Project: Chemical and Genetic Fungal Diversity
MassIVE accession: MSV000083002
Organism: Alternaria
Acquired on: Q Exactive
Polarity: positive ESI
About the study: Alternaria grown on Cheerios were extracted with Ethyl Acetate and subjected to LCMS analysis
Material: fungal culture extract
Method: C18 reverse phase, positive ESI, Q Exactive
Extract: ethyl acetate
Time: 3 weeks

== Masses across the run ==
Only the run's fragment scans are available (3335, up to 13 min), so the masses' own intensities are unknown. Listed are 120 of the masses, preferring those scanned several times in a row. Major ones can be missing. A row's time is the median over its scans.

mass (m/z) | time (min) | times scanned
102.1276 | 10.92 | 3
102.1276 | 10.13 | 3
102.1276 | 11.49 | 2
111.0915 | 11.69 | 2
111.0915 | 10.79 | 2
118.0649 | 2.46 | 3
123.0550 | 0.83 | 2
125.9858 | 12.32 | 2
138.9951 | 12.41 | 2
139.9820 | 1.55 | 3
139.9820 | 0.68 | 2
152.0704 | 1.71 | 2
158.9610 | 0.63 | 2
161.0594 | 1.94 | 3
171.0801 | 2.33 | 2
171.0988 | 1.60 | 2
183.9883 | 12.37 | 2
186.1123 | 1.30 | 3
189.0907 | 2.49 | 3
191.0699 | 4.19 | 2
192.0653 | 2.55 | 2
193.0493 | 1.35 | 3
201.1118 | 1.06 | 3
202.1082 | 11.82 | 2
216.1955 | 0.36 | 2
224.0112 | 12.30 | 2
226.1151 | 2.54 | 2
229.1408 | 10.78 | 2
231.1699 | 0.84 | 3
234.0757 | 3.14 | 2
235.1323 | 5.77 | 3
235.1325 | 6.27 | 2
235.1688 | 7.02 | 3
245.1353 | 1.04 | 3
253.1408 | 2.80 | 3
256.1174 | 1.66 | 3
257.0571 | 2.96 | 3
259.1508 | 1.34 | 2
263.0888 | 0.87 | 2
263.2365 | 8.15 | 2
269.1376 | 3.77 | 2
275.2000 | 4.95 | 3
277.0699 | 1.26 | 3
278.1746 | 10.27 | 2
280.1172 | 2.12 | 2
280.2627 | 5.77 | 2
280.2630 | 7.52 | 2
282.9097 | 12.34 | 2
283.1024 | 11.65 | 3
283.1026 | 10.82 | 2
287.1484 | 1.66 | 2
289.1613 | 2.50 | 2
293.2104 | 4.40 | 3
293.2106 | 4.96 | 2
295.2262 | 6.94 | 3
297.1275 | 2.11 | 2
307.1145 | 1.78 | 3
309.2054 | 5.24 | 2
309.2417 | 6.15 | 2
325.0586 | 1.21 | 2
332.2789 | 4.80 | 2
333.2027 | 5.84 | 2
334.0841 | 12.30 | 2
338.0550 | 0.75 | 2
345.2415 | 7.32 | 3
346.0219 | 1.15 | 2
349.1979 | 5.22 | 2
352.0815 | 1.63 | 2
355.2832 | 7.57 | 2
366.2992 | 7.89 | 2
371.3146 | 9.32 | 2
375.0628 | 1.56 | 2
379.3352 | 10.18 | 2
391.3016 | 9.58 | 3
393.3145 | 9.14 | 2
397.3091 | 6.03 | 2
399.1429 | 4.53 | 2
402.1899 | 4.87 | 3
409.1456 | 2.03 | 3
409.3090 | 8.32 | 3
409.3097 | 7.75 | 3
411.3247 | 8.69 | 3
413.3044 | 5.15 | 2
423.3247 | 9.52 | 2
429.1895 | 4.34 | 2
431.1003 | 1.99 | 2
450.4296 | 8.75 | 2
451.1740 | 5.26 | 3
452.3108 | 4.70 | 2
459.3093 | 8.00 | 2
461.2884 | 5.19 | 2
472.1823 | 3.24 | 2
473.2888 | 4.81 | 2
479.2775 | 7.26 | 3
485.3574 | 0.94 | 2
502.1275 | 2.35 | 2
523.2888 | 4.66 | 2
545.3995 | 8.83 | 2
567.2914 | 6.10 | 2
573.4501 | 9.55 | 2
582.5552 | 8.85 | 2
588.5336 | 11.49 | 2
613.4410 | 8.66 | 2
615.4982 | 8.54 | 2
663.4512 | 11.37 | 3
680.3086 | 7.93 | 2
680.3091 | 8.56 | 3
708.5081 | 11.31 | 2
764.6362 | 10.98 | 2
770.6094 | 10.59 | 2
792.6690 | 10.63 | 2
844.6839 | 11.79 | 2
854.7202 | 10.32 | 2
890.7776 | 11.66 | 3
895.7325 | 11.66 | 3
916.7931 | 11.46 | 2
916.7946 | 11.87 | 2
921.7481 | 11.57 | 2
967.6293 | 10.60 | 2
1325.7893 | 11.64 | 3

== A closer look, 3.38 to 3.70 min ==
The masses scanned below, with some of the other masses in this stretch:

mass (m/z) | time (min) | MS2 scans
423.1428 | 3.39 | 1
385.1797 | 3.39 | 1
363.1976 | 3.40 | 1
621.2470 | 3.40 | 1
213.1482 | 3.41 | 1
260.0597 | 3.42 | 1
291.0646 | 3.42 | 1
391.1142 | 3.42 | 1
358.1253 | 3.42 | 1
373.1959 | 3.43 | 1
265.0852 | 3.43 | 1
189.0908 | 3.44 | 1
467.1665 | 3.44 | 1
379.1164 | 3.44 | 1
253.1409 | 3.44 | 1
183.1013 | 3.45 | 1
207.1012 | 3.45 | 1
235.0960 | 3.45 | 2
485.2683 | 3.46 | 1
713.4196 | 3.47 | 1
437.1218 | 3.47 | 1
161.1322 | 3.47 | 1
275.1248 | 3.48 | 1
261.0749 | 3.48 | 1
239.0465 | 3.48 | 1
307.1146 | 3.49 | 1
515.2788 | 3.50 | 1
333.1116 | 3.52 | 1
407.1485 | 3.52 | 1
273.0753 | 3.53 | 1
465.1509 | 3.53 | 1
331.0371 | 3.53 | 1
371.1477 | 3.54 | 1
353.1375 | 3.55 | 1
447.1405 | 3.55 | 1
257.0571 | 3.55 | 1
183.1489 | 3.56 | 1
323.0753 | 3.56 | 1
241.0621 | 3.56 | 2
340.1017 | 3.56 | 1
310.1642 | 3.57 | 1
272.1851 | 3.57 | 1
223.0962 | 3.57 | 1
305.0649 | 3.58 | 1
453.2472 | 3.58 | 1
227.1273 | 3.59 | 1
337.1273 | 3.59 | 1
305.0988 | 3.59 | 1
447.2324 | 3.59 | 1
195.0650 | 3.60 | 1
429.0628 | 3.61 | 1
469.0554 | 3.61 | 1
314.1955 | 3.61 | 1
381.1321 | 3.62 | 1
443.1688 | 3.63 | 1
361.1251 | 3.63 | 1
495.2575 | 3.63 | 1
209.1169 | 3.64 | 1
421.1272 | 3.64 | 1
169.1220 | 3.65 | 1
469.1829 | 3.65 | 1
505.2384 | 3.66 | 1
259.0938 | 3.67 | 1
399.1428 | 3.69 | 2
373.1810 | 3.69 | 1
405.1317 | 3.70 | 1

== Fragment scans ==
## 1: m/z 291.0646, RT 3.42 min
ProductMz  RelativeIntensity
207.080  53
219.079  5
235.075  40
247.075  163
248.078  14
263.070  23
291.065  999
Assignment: Ion C18H11O4+, likely [M+H]+ of C18H10O4; structure open.
Structure candidates for C18H10O4 [M+H]+, most likely first:
- 8-(2-oxochromen-8-yl)chromen-2-one, O=c1ccc2cccc(-c3cccc4ccc(=O)oc34)c2o1 (21%)
- 3-(2-oxochromen-4-yl)chromen-2-one, O=c1cc(-c2cc3ccccc3oc2=O)c2ccccc2o1 (11%)
- 4-phenylpyrano[3,2-c]isochromene-2,6-dione, O=c1cc(-c2ccccc2)c2oc(=O)c3ccccc3c2o1 (4%)
- 3-(2-oxochromen-6-yl)chromen-2-one, O=c1ccc2cc(-c3cc4ccccc4oc3=O)ccc2o1 (4%)
- something else (60%)
Annotated peaks:
- 291.065 C18H11O4+ (precursor)
- 263.070 C17H11O3+ (loss of CO)
- 247.075 C17H11O2+ (loss of CO2)
- 235.075 C16H11O2+ (loss of C2O2)
- 207.080 C15H11O+ (loss of C3O3)

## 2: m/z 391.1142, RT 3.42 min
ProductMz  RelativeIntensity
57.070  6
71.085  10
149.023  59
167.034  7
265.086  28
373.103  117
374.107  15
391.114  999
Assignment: Ion C21H20NaO6+, likely [M+Na]+ of C21H20O6; structure open.
Annotated peaks:
- 391.114 C21H20NaO6+ (precursor)
- 373.103 C21H18NaO5+ (loss of H2O)
- 265.086 C17H13O3+ (loss of C4H7NaO3)
- 167.034 C8H7O4+
- 149.023 C8H5O3+
- 71.085 C5H11+
- 57.070 C4H9+

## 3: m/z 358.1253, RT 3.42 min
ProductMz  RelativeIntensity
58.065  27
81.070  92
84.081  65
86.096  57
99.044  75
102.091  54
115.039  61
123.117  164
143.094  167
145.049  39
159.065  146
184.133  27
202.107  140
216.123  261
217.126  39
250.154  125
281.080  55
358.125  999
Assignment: Ion C17H21NNaO6+, likely [M+Na]+ of C17H21NO6; structure open. This scan alone may not settle the call.
Annotated peaks:
- 358.125 C17H21NNaO6+ (precursor)
- 281.080 C17H13O4+
- 216.123 C10H18NO4+ (loss of C7H3NaO2)
- 202.107 C9H16NO4+ (loss of C8H5NaO2)
- 184.133 C10H18NO2+ (loss of C7H3NaO4)
- 159.065 C7H11O4+ (loss of C10H10NNaO2)
- 145.049 C6H9O4+
- 123.117 C9H15+
- 115.039 C5H7O3+
- 102.091 C5H12NO+
- 99.044 C5H7O2+
- 86.096 C5H12N+
- 84.081 C5H10N+
- 81.070 C6H9+
- 58.065 C3H8N+

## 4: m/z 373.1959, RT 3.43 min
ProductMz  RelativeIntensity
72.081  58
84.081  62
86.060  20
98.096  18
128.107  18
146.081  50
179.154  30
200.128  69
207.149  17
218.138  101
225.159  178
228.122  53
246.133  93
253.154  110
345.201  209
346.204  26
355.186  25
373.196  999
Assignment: Ion C17H29N2O7+, likely [M+H]+ of C17H28N2O7; structure open.
Annotated peaks:
- 373.196 C17H29N2O7+ (precursor)
- 355.186 C17H27N2O6+ (loss of H2O)
- 345.201 C16H29N2O6+ (loss of CO)
- 253.154 C13H21N2O3+ (loss of C4H8O4)
- 246.133 C11H20NO5+ (loss of C6H9NO2)
- 228.122 C11H18NO4+ (loss of C6H11NO3)
- 225.159 C12H21N2O2+ (loss of C5H8O5)
- 218.138 C10H20NO4+ (loss of C7H9NO3)
- 207.149 C12H19N2O+ (loss of C5H10O6)
- 200.128 C10H18NO3+ (loss of C7H11NO4)
- 179.154 C11H19N2+ (loss of C6H10O7)
- 146.081 C6H12NO3+
- 128.107 C7H14NO+
- 98.096 C6H12N+
- 86.060 C4H8NO+
- 84.081 C5H10N+
- 72.081 C4H10N+

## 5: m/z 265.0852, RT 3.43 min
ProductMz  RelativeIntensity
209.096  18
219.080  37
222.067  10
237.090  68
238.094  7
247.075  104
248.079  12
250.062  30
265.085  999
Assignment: Composition C17H13O3+; not identified further.
Annotated peaks:
- 265.085 C17H13O3+ (precursor)
- 250.062 C16H10O3+•
- 247.075 C17H11O2+ (loss of H2O)
- 237.090 C16H13O2+ (loss of CO)
- 219.080 C16H11O+ (loss of CH2O2)
- 209.096 C15H13O+ (loss of C2O2)

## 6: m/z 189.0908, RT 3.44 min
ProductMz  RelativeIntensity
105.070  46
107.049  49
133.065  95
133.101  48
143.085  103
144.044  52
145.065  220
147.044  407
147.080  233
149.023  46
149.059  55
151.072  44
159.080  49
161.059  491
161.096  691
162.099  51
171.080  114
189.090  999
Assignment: Composition C12H13O2+; not identified further.
Annotated peaks:
- 189.090 C12H13O2+ (precursor)
- 171.080 C12H11O+ (loss of H2O)
- 161.096 C11H13O+ (loss of CO)
- 161.059 C10H9O2+ (loss of C2H4)
- 159.080 C11H11O+ (loss of CH2O)
- 149.059 C9H9O2+ (loss of C3H4)
- 147.080 C10H11O+ (loss of C2H2O)
- 147.044 C9H7O2+ (loss of C3H6)
- 145.065 C10H9O+ (loss of C2H4O)
- 143.085 C11H11+ (loss of CH2O2)
- 133.101 C10H13+ (loss of C2O2)
- 133.065 C9H9O+ (loss of C3H4O)
- 107.049 C7H7O+ (loss of C5H6O)
- 105.070 C8H9+ (loss of C4H4O2)

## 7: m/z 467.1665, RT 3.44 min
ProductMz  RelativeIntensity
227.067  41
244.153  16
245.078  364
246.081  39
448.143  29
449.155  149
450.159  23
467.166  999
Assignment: Composition C24H28NaO8+; not identified further.
Annotated peaks:
- 467.166 C24H28NaO8+ (precursor)
- 449.155 C24H26NaO7+ (loss of H2O)
- 245.078 C12H14NaO4+
- 227.067 C12H12NaO3+

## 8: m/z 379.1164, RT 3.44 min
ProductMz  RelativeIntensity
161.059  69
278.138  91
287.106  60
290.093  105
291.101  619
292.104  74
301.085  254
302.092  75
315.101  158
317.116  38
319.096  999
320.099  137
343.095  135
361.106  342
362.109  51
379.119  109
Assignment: Composition C22H19O6+; not identified further.
Annotated peaks:
- 379.119 C22H19O6+ (precursor)
- 361.106 C22H17O5+ (loss of H2O)
- 343.095 C22H15O4+ (loss of 2 H2O)
- 319.096 C20H15O4+ (loss of C2H4O2)
- 315.101 C21H15O3+ (loss of CH2O2 + H2O)
- 301.085 C20H13O3+ (loss of C2H6O3)
- 291.101 C19H15O3+ (loss of C3H4O3)
- 290.093 C19H14O3+•
- 287.106 C20H15O2+ (loss of C2H4O4)
- 161.059 C10H9O2+

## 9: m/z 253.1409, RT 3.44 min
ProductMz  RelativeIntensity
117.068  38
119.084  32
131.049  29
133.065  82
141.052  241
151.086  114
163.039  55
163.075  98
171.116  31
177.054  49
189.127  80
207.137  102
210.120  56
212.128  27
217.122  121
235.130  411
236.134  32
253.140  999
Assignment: Mass differences fit H2O to 235.130. Candidate ion formulas, none certain: C12H22NaO4+, score 0.16.

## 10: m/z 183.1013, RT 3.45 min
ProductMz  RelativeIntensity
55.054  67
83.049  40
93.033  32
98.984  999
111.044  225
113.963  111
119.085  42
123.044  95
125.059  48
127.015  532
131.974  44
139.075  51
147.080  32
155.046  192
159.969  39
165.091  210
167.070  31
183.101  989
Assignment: Composition C10H15O3+; not identified further.

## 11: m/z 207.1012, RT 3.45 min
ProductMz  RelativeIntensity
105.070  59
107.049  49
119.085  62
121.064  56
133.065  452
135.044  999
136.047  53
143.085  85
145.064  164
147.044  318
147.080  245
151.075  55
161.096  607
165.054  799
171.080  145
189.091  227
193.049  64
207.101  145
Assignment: Composition C12H15O3+; not identified further.
Annotated peaks:
- 207.101 C12H15O3+ (precursor)
- 189.091 C12H13O2+ (loss of H2O)
- 171.080 C12H11O+ (loss of 2 H2O)
- 165.054 C9H9O3+ (loss of C3H6)
- 161.096 C11H13O+ (loss of CH2O2)
- 151.075 C9H11O2+ (loss of C3H4O)
- 147.080 C10H11O+ (loss of C2H4O2)
- 147.044 C9H7O2+ (loss of C3H8O)
- 145.064 C10H9O+ (loss of C2H6O2)
- 143.085 C11H11+ (loss of CH2O2 + H2O)
- 135.044 C8H7O2+ (loss of C4H8O)
- 133.065 C9H9O+ (loss of C3H6O2)
- 121.064 C8H9O+ (loss of C4H6O2)
- 119.085 C9H11+ (loss of C3H4O3)
- 107.049 C7H7O+ (loss of C5H8O2)
- 105.070 C8H9+ (loss of C4H6O3)

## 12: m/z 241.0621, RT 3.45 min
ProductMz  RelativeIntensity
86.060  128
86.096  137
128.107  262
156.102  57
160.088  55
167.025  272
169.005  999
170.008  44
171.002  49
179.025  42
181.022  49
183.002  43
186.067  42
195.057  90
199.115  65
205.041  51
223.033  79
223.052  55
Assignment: By mass alone: 86.060 C4H8NO+.

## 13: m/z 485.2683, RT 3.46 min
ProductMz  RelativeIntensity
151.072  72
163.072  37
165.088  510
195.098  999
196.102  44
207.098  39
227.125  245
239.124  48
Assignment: Not annotated.

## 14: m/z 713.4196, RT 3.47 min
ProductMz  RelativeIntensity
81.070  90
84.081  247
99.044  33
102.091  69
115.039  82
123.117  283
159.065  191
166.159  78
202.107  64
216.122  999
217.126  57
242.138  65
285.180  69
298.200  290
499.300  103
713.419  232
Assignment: Best ion formula, uncertain: C36H61N2O12+.
Annotated peaks:
- 713.419 C36H61N2O12+ (precursor)
- 499.300 C25H43N2O8+
- 298.200 C16H28NO4+
- 285.180 C14H25N2O4+
- 242.138 C12H20NO4+
- 216.122 C10H18NO4+
- 202.107 C9H16NO4+
- 166.159 C11H20N+
- 159.065 C7H11O4+
- 123.117 C9H15+
- 115.039 C5H7O3+
- 102.091 C5H12NO+
- 84.081 C5H10N+
- 81.070 C6H9+

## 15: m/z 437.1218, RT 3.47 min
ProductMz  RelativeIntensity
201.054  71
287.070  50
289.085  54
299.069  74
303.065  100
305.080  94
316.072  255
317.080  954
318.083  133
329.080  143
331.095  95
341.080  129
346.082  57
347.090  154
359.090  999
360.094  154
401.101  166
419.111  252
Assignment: Composition C24H21O8+; not identified further.
Annotated peaks:
- 419.111 C24H19O7+ (loss of H2O)
- 401.101 C24H17O6+ (loss of 2 H2O)
- 359.090 C22H15O5+ (loss of C2H6O3)
- 347.090 C21H15O5+ (loss of C3H6O3)
- 341.080 C22H13O4+
- 331.095 C21H15O4+ (loss of C3H6O4)
- 329.080 C21H13O4+ (loss of C3H8O4)
- 317.080 C20H13O4+ (loss of C4H8O4)
- 316.072 C20H12O4+•
- 305.080 C19H13O4+ (loss of C5H8O4)
- 303.065 C19H11O4+ (loss of C5H10O4)
- 299.069 C20H11O3+ (loss of C4H10O5)
- 289.085 C19H13O3+ (loss of C5H8O5)
- 287.070 C19H11O3+ (loss of C5H10O5)
- 201.054 C12H9O3+

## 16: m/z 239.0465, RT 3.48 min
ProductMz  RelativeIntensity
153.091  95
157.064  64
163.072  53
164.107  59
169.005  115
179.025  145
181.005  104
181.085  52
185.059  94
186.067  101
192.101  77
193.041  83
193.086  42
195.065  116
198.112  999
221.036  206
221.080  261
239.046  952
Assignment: Mass differences fit H2O to 221.036, C2H4O2 to 179.025.

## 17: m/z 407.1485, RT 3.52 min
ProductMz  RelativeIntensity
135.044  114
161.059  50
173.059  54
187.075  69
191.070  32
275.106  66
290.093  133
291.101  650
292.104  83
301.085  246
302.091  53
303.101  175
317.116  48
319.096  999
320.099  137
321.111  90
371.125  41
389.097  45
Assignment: Ion C24H23O6+, likely [M+H]+ of C24H22O6; structure open.
Structure candidates for C24H22O6 [M+H]+, most likely first:
- Rubiginone C2, COc1cccc2c1C(=O)c1ccc3c(c1C2=O)C(=O)CC(C)C3OC(=O)C(C)C (21%)
- something else (79%)
Annotated peaks:
- 321.111 C20H17O4+ (loss of C4H6O2)
- 319.096 C20H15O4+ (loss of C4H8O2)
- 317.116 C21H17O3+ (loss of C3H6O3)
- 303.101 C20H15O3+ (loss of C4H8O3)
- 301.085 C20H13O3+ (loss of C4H10O3)
- 291.101 C19H15O3+ (loss of C5H8O3)
- 290.093 C19H14O3+•
- 275.106 C19H15O2+ (loss of C5H8O4)
- 187.075 C12H11O2+
- 173.059 C11H9O2+
- 161.059 C10H9O2+
- 135.044 C8H7O2+

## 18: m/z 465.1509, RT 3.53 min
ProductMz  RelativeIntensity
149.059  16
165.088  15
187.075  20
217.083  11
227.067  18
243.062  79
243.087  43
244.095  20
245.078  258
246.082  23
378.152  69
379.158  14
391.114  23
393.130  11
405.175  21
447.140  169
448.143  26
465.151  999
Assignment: Ion C24H26NaO8+, likely [M+Na]+ of C24H26O8; structure open.
Annotated peaks:
- 465.151 C24H26NaO8+ (precursor)
- 447.140 C24H24NaO7+ (loss of H2O)
- 393.130 C21H22NaO6+ (loss of C3H4O2)
- 391.114 C21H20NaO6+ (loss of C3H6O2)
- 245.078 C12H14NaO4+
- 243.062 C12H12NaO4+
- 227.067 C12H12NaO3+
- 217.083 C11H14NaO3+
- 187.075 C12H11O2+
- 165.088 C8H14NaO2+
- 149.059 C9H9O2+

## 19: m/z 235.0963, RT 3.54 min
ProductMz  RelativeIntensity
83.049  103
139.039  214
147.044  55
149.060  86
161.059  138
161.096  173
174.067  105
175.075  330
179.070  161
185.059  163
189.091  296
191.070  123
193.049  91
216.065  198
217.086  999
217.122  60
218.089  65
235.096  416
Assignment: Ion C13H15O4+, likely [M+H]+ of C13H14O4; structure open.
Annotated peaks:
- 235.096 C13H15O4+ (precursor)
- 217.086 C13H13O3+ (loss of H2O)
- 193.049 C10H9O4+ (loss of C3H6)
- 191.070 C11H11O3+ (loss of C2H4O)
- 189.091 C12H13O2+ (loss of CH2O2)
- 185.059 C12H9O2+
- 179.070 C10H11O3+ (loss of C3H4O)
- 175.075 C11H11O2+ (loss of C2H4O2)
- 174.067 C11H10O2+•
- 161.096 C11H13O+ (loss of C2H2O3)
- 161.059 C10H9O2+ (loss of C3H6O2)
- 149.060 C9H9O2+ (loss of C4H6O2)
- 147.044 C9H7O2+ (loss of C4H8O2)
- 139.039 C7H7O3+ (loss of C6H8O)
- 83.049 C5H7O+ (loss of C8H8O3)

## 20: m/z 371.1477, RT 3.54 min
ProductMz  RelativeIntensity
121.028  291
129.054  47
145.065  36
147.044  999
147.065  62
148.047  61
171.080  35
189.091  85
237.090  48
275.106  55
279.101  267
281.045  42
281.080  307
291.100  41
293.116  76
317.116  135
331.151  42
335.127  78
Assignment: Composition C21H23O6+; not identified further. This ion alone may not settle the call.
Annotated peaks:
- 335.127 C21H19O4+ (loss of 2 H2O)
- 317.116 C21H17O3+ (loss of 3 H2O)
- 293.116 C19H17O3+ (loss of C2H6O3)
- 291.100 C19H15O3+
- 281.080 C17H13O4+ (loss of C4H10O2)
- 279.101 C18H15O3+ (loss of C3H8O3)
- 275.106 C19H15O2+
- 237.090 C16H13O2+ (loss of C5H10O4)
- 189.091 C12H13O2+ (loss of C9H10O4)
- 147.065 C6H11O4+
- 147.044 C9H7O2+
- 129.054 C6H9O3+
- 121.028 C7H5O2+

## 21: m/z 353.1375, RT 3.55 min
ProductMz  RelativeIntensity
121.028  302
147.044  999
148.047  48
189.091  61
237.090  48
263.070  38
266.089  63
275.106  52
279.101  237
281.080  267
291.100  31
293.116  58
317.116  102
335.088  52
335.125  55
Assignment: Composition C21H21O5+; not identified further.
Annotated peaks:
- 317.116 C21H17O3+ (loss of 2 H2O)
- 293.116 C19H17O3+ (loss of C2H4O2)
- 281.080 C17H13O4+ (loss of C4H8O)
- 279.101 C18H15O3+ (loss of C3H6O2)
- 275.106 C19H15O2+ (loss of C2H6O3)
- 237.090 C16H13O2+ (loss of C5H8O3)
- 189.091 C12H13O2+ (loss of C9H8O3)
- 147.044 C9H7O2+
- 121.028 C7H5O2+

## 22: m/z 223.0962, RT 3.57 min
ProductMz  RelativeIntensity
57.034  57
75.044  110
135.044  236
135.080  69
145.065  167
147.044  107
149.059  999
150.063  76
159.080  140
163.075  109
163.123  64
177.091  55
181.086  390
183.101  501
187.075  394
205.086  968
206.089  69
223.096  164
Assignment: Composition C12H15O4+; not identified further.
Annotated peaks:
- 223.096 C12H15O4+ (precursor)
- 205.086 C12H13O3+ (loss of H2O)
- 187.075 C12H11O2+ (loss of 2 H2O)
- 181.086 C10H13O3+ (loss of C2H2O)
- 177.091 C11H13O2+ (loss of CH2O2)
- 163.075 C10H11O2+ (loss of C2H4O2)
- 159.080 C11H11O+ (loss of CH2O2 + H2O)
- 149.059 C9H9O2+ (loss of C3H6O2)
- 147.044 C9H7O2+ (loss of C3H8O2)
- 145.065 C10H9O+ (loss of C2H6O3)
- 135.080 C9H11O+ (loss of C3H4O3)
- 135.044 C8H7O2+ (loss of C4H8O2)
- 75.044 C3H7O2+ (loss of C9H8O2)
- 57.034 C3H5O+ (loss of C9H10O3)

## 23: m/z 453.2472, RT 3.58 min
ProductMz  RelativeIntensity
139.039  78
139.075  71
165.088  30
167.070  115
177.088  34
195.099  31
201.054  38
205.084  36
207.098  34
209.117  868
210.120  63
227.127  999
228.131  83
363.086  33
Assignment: Composition C24H37O8+; not identified further.
Annotated peaks:
- 227.127 C12H19O4+
- 209.117 C12H17O3+
- 167.070 C9H11O3+
- 139.075 C8H11O2+
- 139.039 C7H7O3+

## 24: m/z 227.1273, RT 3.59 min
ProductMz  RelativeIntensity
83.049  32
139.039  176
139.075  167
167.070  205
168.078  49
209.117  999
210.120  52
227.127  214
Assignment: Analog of (3,5-dimethoxyphenyl)methan-1-ol (COc1cc(CO)cc(OC)c1); mass difference +58.0419, +C3H6O. Formula C12H18O4, [M+H]+. The link is tentative.
Annotated peaks:
- 227.127 C12H19O4+ (precursor)
- 209.117 C12H17O3+ (loss of H2O)
- 139.075 C8H11O2+ (loss of C4H8O2)

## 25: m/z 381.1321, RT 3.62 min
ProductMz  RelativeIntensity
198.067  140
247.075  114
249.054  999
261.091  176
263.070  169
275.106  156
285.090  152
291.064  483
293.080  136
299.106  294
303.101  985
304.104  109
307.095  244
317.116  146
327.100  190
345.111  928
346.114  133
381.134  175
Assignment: Best ion formula, uncertain: C22H21O6+.
Annotated peaks:
- 381.134 C22H21O6+ (precursor)
- 345.111 C22H17O4+ (loss of 2 H2O)
- 327.100 C22H15O3+ (loss of 3 H2O)
- 317.116 C21H17O3+ (loss of CH2O2 + H2O)
- 307.095 C19H15O4+ (loss of C3H6O2)
- 303.101 C20H15O3+ (loss of C2H6O3)
- 299.106 C21H15O2+
- 293.080 C18H13O4+ (loss of C4H8O2)
- 291.064 C18H11O4+ (loss of C4H10O2)
- 285.090 C20H13O2+
- 275.106 C19H15O2+ (loss of C3H6O4)
- 263.070 C17H11O3+ (loss of C5H10O3)
- 261.091 C18H13O2+ (loss of C4H8O4)
- 249.054 C16H9O3+ (loss of C6H12O3)
- 247.075 C17H11O2+ (loss of C5H10O4)
- 198.067 C13H10O2+•

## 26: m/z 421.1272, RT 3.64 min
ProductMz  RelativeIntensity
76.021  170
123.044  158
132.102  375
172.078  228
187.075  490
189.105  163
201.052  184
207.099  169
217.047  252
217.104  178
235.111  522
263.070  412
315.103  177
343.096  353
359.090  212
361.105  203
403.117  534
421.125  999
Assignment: Mass differences fit H2O to 403.117, C2H4O2 to 361.105. By mass alone: 132.102 C6H14NO2+, 123.044 C7H7O2+. Candidate ion formulas, none certain: C16H25N2O9S+, score 0.14.

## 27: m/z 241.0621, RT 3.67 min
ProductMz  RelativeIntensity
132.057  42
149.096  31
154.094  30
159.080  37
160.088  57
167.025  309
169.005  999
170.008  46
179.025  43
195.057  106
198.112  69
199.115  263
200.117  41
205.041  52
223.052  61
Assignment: Composition C12H14ClO3+; not identified further.
Annotated peaks:
- 223.052 C12H12ClO2+ (loss of H2O)
- 205.041 C12H10ClO+ (loss of 2 H2O)
- 195.057 C11H12ClO+ (loss of CH2O2)
- 179.025 C10H8ClO+ (loss of C2H6O2)
- 169.005 C8H6ClO2+ (loss of C4H8O)
- 167.025 C9H8ClO+ (loss of C3H6O2)

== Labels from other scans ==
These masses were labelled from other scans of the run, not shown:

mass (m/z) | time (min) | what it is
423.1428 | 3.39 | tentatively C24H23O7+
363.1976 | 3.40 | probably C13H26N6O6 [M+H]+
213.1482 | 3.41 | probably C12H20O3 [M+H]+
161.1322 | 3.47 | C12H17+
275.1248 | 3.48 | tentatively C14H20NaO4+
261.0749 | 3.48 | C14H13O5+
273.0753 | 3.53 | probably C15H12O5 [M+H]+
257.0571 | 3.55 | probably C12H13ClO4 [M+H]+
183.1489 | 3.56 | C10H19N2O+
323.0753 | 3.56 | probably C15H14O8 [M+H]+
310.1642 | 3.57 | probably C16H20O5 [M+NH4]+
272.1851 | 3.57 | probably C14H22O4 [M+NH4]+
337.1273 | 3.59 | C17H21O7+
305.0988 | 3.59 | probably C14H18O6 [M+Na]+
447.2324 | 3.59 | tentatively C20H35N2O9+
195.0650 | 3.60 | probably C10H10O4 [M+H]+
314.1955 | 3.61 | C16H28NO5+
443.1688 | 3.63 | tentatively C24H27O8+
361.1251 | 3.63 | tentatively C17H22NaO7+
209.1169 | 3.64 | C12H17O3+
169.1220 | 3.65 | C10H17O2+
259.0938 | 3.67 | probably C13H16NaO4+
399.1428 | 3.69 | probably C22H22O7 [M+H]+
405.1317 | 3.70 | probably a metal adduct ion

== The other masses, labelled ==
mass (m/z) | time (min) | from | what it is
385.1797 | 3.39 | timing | probably [M+Na]+ of the molecule that gives 363.1976 (C13H26N6O6)
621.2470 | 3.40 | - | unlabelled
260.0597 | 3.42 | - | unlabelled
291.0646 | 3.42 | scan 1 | probably C18H10O4 [M+H]+
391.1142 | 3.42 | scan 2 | probably C21H20O6 [M+Na]+
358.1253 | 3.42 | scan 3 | probably C17H21NO6 [M+Na]+
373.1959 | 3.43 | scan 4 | probably C17H28N2O7 [M+H]+
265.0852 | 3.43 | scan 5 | C17H13O3+
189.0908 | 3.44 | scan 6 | C12H13O2+
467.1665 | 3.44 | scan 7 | C24H28NaO8+
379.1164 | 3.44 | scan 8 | C22H19O6+
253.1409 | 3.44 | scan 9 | unlabelled
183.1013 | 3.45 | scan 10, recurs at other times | probably C10H15O3+ (perhaps background, or a peak's tail)
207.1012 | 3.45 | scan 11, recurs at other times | C12H15O3+ (perhaps background, or a peak's tail)
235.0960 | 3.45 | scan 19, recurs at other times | probably C13H14O4 [M+H]+ (perhaps background, or a peak's tail)
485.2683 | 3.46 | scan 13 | unlabelled
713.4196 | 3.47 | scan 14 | tentatively C36H61N2O12+
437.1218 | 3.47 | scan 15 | C24H21O8+
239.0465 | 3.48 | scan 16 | unlabelled
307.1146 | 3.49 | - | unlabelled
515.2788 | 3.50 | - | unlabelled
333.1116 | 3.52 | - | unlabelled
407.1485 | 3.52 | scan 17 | probably C24H22O6 [M+H]+
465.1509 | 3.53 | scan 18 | probably C24H26O8 [M+Na]+
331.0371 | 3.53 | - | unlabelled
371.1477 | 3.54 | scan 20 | probably C21H23O6+
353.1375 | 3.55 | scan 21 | C21H21O5+
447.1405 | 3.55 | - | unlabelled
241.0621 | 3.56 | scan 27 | C12H14ClO3+
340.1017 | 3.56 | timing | probably [M+NH4]+ of the molecule that gives 323.0753 (C15H14O8)
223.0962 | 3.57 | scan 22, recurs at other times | C12H15O4+ (perhaps background, or a peak's tail)
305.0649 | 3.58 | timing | probably [M+H-H2O]+ of the molecule that gives 323.0753 (C15H14O8)
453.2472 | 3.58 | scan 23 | C24H37O8+
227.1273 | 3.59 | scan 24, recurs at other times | probably C12H18O4 [M+H]+ (perhaps background, or a peak's tail)
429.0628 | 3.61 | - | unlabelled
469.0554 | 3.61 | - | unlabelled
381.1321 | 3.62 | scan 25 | tentatively C22H21O6+
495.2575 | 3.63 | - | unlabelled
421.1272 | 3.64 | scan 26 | unlabelled
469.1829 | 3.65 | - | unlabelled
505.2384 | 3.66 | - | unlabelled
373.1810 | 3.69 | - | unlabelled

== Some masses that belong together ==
- At 3.40 min, 2 masses probably come from one molecule, C13H26N6O6: 363.1976 [M+H]+ and 385.1797 [M+Na]+.
- At 3.56 min, 3 masses probably come from one molecule, C15H14O8: 323.0753 [M+H]+, 340.1017 [M+NH4]+ and 305.0649 [M+H-H2O]+.